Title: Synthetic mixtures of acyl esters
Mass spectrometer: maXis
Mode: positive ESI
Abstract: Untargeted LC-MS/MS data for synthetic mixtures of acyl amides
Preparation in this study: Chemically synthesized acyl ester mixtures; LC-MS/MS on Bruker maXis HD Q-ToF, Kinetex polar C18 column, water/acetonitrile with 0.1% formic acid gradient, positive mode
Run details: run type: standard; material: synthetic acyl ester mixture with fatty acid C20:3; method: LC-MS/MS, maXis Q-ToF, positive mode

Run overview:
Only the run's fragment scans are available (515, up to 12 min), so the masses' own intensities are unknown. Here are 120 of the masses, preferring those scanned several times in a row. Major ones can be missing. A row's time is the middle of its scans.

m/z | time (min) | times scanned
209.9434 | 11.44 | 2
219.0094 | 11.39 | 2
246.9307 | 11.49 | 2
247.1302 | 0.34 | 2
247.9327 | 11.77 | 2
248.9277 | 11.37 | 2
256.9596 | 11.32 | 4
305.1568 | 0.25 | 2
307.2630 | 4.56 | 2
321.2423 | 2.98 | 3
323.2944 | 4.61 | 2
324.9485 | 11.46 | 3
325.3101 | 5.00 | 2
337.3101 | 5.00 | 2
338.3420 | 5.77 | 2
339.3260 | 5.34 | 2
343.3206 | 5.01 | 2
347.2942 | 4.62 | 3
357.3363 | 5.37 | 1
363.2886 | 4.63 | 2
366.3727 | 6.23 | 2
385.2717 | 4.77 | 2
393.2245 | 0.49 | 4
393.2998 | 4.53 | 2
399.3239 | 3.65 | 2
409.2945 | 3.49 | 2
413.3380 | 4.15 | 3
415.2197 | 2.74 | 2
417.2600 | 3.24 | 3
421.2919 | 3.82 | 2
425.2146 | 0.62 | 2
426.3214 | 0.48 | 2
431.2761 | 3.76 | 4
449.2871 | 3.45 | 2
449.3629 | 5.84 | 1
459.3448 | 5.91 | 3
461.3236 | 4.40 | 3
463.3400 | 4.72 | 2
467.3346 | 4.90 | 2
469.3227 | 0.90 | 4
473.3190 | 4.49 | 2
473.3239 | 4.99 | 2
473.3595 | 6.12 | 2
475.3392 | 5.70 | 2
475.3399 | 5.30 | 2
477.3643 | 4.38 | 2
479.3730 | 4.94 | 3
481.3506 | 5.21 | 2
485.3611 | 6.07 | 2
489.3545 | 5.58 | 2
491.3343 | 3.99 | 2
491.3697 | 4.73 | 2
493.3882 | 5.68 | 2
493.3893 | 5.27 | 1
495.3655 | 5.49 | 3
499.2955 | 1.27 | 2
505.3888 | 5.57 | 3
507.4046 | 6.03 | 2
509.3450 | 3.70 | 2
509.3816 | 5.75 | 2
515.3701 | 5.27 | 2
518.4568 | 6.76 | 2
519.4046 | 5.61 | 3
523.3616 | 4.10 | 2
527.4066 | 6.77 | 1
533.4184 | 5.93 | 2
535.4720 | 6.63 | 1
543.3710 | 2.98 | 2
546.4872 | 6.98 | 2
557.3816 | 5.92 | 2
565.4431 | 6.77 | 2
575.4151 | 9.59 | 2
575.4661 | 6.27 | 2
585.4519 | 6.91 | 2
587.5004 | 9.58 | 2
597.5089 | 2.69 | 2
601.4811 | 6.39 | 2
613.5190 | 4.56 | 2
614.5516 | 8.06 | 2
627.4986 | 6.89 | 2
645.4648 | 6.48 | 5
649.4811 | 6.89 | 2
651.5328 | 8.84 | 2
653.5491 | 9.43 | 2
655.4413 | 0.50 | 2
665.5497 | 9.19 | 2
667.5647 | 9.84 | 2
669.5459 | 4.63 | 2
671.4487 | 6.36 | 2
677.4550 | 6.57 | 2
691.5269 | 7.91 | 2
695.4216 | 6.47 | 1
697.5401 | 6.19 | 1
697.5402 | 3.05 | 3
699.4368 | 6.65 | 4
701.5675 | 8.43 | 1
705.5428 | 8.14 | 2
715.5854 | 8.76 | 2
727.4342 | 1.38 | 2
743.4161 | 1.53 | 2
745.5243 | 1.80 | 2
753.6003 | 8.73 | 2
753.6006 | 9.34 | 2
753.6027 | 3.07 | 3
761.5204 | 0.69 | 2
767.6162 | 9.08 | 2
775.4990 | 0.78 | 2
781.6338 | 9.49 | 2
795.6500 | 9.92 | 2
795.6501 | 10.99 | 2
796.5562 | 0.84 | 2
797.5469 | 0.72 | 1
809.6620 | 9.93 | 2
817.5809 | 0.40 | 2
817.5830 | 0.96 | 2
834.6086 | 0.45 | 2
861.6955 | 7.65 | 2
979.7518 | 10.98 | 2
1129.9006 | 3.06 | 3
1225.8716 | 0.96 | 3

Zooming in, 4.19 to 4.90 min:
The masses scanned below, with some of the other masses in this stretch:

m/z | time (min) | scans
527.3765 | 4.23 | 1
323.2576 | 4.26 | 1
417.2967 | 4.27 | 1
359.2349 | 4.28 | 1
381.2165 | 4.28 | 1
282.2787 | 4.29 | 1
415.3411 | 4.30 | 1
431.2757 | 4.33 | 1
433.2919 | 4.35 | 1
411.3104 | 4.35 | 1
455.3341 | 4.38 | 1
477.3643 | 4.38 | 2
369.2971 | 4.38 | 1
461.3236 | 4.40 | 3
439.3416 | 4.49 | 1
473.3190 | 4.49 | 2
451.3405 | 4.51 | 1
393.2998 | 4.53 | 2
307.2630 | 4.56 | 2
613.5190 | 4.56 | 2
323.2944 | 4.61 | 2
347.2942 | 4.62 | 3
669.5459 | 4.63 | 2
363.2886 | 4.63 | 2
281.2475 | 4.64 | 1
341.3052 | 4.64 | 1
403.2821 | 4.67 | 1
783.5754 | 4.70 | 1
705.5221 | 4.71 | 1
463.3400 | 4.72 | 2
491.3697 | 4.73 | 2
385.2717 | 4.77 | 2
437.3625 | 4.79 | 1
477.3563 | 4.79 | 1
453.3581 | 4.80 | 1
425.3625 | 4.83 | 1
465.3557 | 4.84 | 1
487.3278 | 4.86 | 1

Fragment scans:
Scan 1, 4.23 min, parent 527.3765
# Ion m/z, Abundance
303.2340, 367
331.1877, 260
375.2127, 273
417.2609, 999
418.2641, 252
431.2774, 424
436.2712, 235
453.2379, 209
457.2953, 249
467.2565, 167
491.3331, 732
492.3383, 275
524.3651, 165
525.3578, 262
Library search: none. Formula: undetermined.

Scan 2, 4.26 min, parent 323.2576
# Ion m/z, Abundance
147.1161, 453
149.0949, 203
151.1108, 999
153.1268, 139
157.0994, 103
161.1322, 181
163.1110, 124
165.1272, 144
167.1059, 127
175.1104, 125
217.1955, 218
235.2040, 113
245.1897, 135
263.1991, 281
Likely formula C20H34O3 ([M+H]+, ion C20H35O3+). Confidence 0.82.

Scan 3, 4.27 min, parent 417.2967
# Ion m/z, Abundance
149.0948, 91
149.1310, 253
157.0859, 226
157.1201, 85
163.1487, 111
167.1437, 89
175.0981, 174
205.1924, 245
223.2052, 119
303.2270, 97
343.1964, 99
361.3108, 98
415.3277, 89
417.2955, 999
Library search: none. Formula: undetermined. By mass alone: 157.0859 C8H13O3+.

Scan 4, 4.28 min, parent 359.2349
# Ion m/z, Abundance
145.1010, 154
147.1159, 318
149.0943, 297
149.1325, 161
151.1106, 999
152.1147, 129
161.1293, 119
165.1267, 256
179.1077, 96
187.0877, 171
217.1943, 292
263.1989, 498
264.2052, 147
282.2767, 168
Tentative composition C20H36ClO3+. This ion alone may not settle the call. Confidence 0.73.

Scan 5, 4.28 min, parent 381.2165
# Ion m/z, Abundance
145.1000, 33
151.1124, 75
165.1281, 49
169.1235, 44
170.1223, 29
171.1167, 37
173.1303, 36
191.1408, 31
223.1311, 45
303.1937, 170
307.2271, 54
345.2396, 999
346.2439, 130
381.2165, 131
Tentative composition C20H35ClNaO3+. Confidence 0.74.

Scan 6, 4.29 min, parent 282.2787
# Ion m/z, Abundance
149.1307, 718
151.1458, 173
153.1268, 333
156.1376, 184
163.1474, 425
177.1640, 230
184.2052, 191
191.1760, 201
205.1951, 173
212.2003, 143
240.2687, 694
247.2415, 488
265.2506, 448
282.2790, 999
Likely formula C18H35NO ([M+H]+, ion C18H36NO+).

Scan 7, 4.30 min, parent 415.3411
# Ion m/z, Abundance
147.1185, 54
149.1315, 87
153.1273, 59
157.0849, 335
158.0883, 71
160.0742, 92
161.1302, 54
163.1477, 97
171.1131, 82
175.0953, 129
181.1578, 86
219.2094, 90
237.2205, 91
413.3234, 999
Tentative composition C24H47O5+.

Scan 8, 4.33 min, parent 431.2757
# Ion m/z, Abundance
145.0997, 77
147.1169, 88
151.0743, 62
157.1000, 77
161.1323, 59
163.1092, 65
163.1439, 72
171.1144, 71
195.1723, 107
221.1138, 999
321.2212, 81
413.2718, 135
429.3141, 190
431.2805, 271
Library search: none. Formula candidates: C24H40NaO5+ 0.39.

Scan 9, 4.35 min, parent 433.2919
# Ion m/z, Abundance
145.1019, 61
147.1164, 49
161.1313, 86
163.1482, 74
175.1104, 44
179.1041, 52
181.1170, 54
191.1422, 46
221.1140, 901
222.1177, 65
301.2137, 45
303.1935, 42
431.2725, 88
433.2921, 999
Likely formula C24H42O5 ([M+Na]+, ion C24H42NaO5+). This scan alone may not settle the call. Confidence 0.72.

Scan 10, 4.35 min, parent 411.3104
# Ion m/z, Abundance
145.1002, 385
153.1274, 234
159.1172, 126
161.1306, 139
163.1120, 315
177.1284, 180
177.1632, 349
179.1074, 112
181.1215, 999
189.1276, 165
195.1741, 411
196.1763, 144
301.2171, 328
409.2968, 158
Comes out with scan 9, and the two masses fit one molecule, C24H42O5, as [M+Na]+ there and [M+H]+ here. The ion is then C24H43O5+.

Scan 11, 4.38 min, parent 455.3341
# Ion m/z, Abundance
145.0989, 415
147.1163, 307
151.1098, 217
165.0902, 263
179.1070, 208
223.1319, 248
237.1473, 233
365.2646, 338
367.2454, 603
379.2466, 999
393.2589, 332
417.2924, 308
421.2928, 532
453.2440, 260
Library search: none. Formula: undetermined.

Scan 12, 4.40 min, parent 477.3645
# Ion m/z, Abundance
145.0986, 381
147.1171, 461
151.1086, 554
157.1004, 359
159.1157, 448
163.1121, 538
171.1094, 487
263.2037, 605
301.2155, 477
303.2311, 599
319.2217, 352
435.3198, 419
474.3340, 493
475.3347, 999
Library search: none. Formula: undetermined. By mass alone: 163.1121 C11H15O+, 157.1004 C12H13+.

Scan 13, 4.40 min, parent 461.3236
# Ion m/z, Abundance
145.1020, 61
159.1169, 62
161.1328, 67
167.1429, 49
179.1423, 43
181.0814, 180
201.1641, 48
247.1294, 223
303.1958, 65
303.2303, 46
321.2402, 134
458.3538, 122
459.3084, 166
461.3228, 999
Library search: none. Formula: undetermined. By mass alone: 167.1429 C11H19O+, 159.1169 C12H15+.

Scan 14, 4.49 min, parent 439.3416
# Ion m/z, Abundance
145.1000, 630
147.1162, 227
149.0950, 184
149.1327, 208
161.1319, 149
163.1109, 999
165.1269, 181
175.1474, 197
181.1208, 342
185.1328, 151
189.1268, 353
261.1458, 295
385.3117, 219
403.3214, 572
Composition C26H47O5+; not identified further. Confidence 0.94.

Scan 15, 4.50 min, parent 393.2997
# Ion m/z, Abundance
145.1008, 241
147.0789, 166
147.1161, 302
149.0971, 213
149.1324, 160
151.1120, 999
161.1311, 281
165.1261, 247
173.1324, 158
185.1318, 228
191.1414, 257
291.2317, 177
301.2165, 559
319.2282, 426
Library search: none. Formula: undetermined. By mass alone: 173.1324 C13H17+.

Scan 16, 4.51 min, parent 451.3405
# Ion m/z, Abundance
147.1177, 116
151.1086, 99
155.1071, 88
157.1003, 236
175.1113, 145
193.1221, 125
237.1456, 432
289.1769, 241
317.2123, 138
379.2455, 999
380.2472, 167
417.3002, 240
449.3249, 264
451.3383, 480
Tentative composition C27H47O5+. This scan alone may not settle the call.

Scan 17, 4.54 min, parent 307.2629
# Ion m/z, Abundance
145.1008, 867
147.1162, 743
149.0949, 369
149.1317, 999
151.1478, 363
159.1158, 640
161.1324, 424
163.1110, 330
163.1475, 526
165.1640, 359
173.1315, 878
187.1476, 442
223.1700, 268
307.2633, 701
Tentatively the lipid FA 20:3 (C20H34O2, [M+H]+). Confidence 0.51.

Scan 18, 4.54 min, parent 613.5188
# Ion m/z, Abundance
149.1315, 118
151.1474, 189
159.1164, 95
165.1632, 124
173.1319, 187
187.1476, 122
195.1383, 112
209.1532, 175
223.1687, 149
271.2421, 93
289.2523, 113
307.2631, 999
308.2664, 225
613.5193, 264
Elutes with scan 17, and the two masses fit one molecule, C20H34O2, as [M+H]+ there and [2M+H]+ here. That would make the ion C40H69O4+.

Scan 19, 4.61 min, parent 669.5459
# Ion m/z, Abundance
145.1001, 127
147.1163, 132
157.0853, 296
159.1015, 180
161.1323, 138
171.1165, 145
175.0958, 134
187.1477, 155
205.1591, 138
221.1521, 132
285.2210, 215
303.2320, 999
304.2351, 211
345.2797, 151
Tentative composition C43H73O5+.

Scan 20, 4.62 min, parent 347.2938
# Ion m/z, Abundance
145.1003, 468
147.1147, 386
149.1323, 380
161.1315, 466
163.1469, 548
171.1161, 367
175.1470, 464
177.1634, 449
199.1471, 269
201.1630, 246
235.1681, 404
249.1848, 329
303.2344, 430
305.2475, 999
Probably FA 20:4 ester of isopropanol, C23H38O2, as [M+H]+. Confidence 0.76.

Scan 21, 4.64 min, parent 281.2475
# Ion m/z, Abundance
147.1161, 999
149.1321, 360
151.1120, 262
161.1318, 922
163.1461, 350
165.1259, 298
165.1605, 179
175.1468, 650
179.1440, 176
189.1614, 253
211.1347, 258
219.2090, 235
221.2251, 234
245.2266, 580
Tentative composition C18H33O2+. Possibly formed in the source.

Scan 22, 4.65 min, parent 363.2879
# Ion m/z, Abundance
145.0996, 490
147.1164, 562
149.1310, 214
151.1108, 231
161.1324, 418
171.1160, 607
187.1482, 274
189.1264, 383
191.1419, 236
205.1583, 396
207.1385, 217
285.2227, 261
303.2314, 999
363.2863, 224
Composition C21H40NaO3+; not identified further. This ion alone may not settle the call.

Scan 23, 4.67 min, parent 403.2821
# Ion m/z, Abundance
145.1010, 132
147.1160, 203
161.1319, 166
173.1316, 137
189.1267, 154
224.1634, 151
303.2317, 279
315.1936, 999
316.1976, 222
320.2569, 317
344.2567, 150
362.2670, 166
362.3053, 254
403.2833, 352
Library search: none. Formula: undetermined. By mass alone: 173.1316 C13H17+.

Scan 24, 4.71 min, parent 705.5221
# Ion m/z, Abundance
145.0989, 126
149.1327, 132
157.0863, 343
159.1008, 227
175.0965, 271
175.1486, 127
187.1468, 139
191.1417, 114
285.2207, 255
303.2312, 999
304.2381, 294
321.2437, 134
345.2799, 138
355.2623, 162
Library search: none. Formula: undetermined.

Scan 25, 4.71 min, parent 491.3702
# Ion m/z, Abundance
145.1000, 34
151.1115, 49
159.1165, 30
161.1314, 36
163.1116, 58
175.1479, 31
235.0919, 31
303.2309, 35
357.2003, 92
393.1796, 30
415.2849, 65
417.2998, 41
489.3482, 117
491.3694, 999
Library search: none. Formula: undetermined. By mass alone: 163.1116 C11H15O+, 159.1165 C12H15+.

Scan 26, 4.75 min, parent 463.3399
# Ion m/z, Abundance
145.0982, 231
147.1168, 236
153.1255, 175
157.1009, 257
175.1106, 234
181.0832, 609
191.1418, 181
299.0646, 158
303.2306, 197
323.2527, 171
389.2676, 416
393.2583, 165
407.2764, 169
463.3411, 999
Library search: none. Formula: undetermined. Losses from the precursor: C4H8 to 407.2764. By mass alone: 157.1009 C12H13+.

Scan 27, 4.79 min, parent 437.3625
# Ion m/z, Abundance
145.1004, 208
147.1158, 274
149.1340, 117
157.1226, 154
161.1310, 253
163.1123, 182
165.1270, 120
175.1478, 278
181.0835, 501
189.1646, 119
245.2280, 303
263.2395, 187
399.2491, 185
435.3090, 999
Composition C27H49O4+; not identified further.

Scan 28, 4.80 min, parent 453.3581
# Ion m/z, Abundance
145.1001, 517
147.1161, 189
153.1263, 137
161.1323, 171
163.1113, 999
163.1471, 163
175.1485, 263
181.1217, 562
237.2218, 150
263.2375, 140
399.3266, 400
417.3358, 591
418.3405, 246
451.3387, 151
Likely formula C27H48O5 ([M+H]+, ion C27H49O5+). Confidence 0.94.

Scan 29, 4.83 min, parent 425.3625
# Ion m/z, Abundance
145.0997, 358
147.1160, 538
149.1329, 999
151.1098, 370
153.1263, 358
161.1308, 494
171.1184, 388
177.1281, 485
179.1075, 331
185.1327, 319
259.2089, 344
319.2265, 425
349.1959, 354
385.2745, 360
Tentative composition C26H49O4+.

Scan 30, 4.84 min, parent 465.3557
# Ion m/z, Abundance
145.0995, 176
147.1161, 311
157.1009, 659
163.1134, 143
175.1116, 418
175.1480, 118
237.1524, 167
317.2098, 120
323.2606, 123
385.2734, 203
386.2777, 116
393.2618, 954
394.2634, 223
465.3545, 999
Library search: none. Formula candidates: C28H49O5+ 0.22. By mass alone: 157.1009 C12H13+.

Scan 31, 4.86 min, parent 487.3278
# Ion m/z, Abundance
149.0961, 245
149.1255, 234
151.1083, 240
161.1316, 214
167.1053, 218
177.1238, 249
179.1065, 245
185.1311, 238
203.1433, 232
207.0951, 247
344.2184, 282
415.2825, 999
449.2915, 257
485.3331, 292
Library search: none. Formula: undetermined. By mass alone: 149.0961 C10H13O+.

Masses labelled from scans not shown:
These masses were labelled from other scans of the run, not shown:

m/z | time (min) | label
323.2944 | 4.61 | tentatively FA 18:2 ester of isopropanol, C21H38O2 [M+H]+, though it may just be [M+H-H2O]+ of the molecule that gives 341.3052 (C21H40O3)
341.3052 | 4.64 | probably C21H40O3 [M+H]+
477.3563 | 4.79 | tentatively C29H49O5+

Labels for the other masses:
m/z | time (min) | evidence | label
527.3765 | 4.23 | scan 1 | unknown
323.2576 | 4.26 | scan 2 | probably C20H34O3 [M+H]+
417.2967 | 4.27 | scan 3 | unknown
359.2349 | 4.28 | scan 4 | tentatively C20H36ClO3+
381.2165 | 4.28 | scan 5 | tentatively C20H35ClNaO3+
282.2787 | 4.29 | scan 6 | probably C18H35NO [M+H]+
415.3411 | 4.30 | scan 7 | tentatively C24H47O5+
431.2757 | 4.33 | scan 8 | unknown
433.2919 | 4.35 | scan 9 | probably C24H42O5 [M+Na]+
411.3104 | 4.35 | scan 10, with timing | probably [M+H]+ of the molecule that gives 433.2919 (C24H42O5)
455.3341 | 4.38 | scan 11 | unknown
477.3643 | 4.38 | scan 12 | unknown
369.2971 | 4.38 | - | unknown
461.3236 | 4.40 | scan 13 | unknown
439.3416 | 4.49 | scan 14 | C26H47O5+
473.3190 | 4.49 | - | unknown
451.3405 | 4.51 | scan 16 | tentatively C27H47O5+
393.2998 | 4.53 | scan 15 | unknown
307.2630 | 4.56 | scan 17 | tentatively FA 20:3, C20H34O2 [M+H]+
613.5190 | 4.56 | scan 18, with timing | probably [2M+H]+ of the molecule that gives 307.2630 (tentatively FA 20:3)
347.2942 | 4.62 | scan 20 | likely FA 20:4 ester of isopropanol, C23H38O2 [M+H]+
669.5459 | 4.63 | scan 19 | tentatively C43H73O5+
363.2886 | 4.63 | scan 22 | probably C21H40NaO3+
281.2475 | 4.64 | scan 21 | tentatively C18H33O2+
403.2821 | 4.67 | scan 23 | unknown
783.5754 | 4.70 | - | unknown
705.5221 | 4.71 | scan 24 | unknown
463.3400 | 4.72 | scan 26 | unknown
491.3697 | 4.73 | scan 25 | unknown
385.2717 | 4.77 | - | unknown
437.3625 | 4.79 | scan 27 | probably C27H49O4+
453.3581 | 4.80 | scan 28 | probably C27H48O5 [M+H]+
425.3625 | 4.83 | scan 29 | tentatively C26H49O4+
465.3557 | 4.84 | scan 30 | unknown
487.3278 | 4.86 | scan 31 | unknown

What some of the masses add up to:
- At 4.35 min, 2 masses probably come from one molecule, C24H42O5: 433.2919 [M+Na]+ and 411.3104 [M+H]+.
- At 4.56 min, 2 masses probably come from one molecule, tentatively FA 20:3 (C20H34O2): 307.2630 [M+H]+ and 613.5190 [2M+H]+.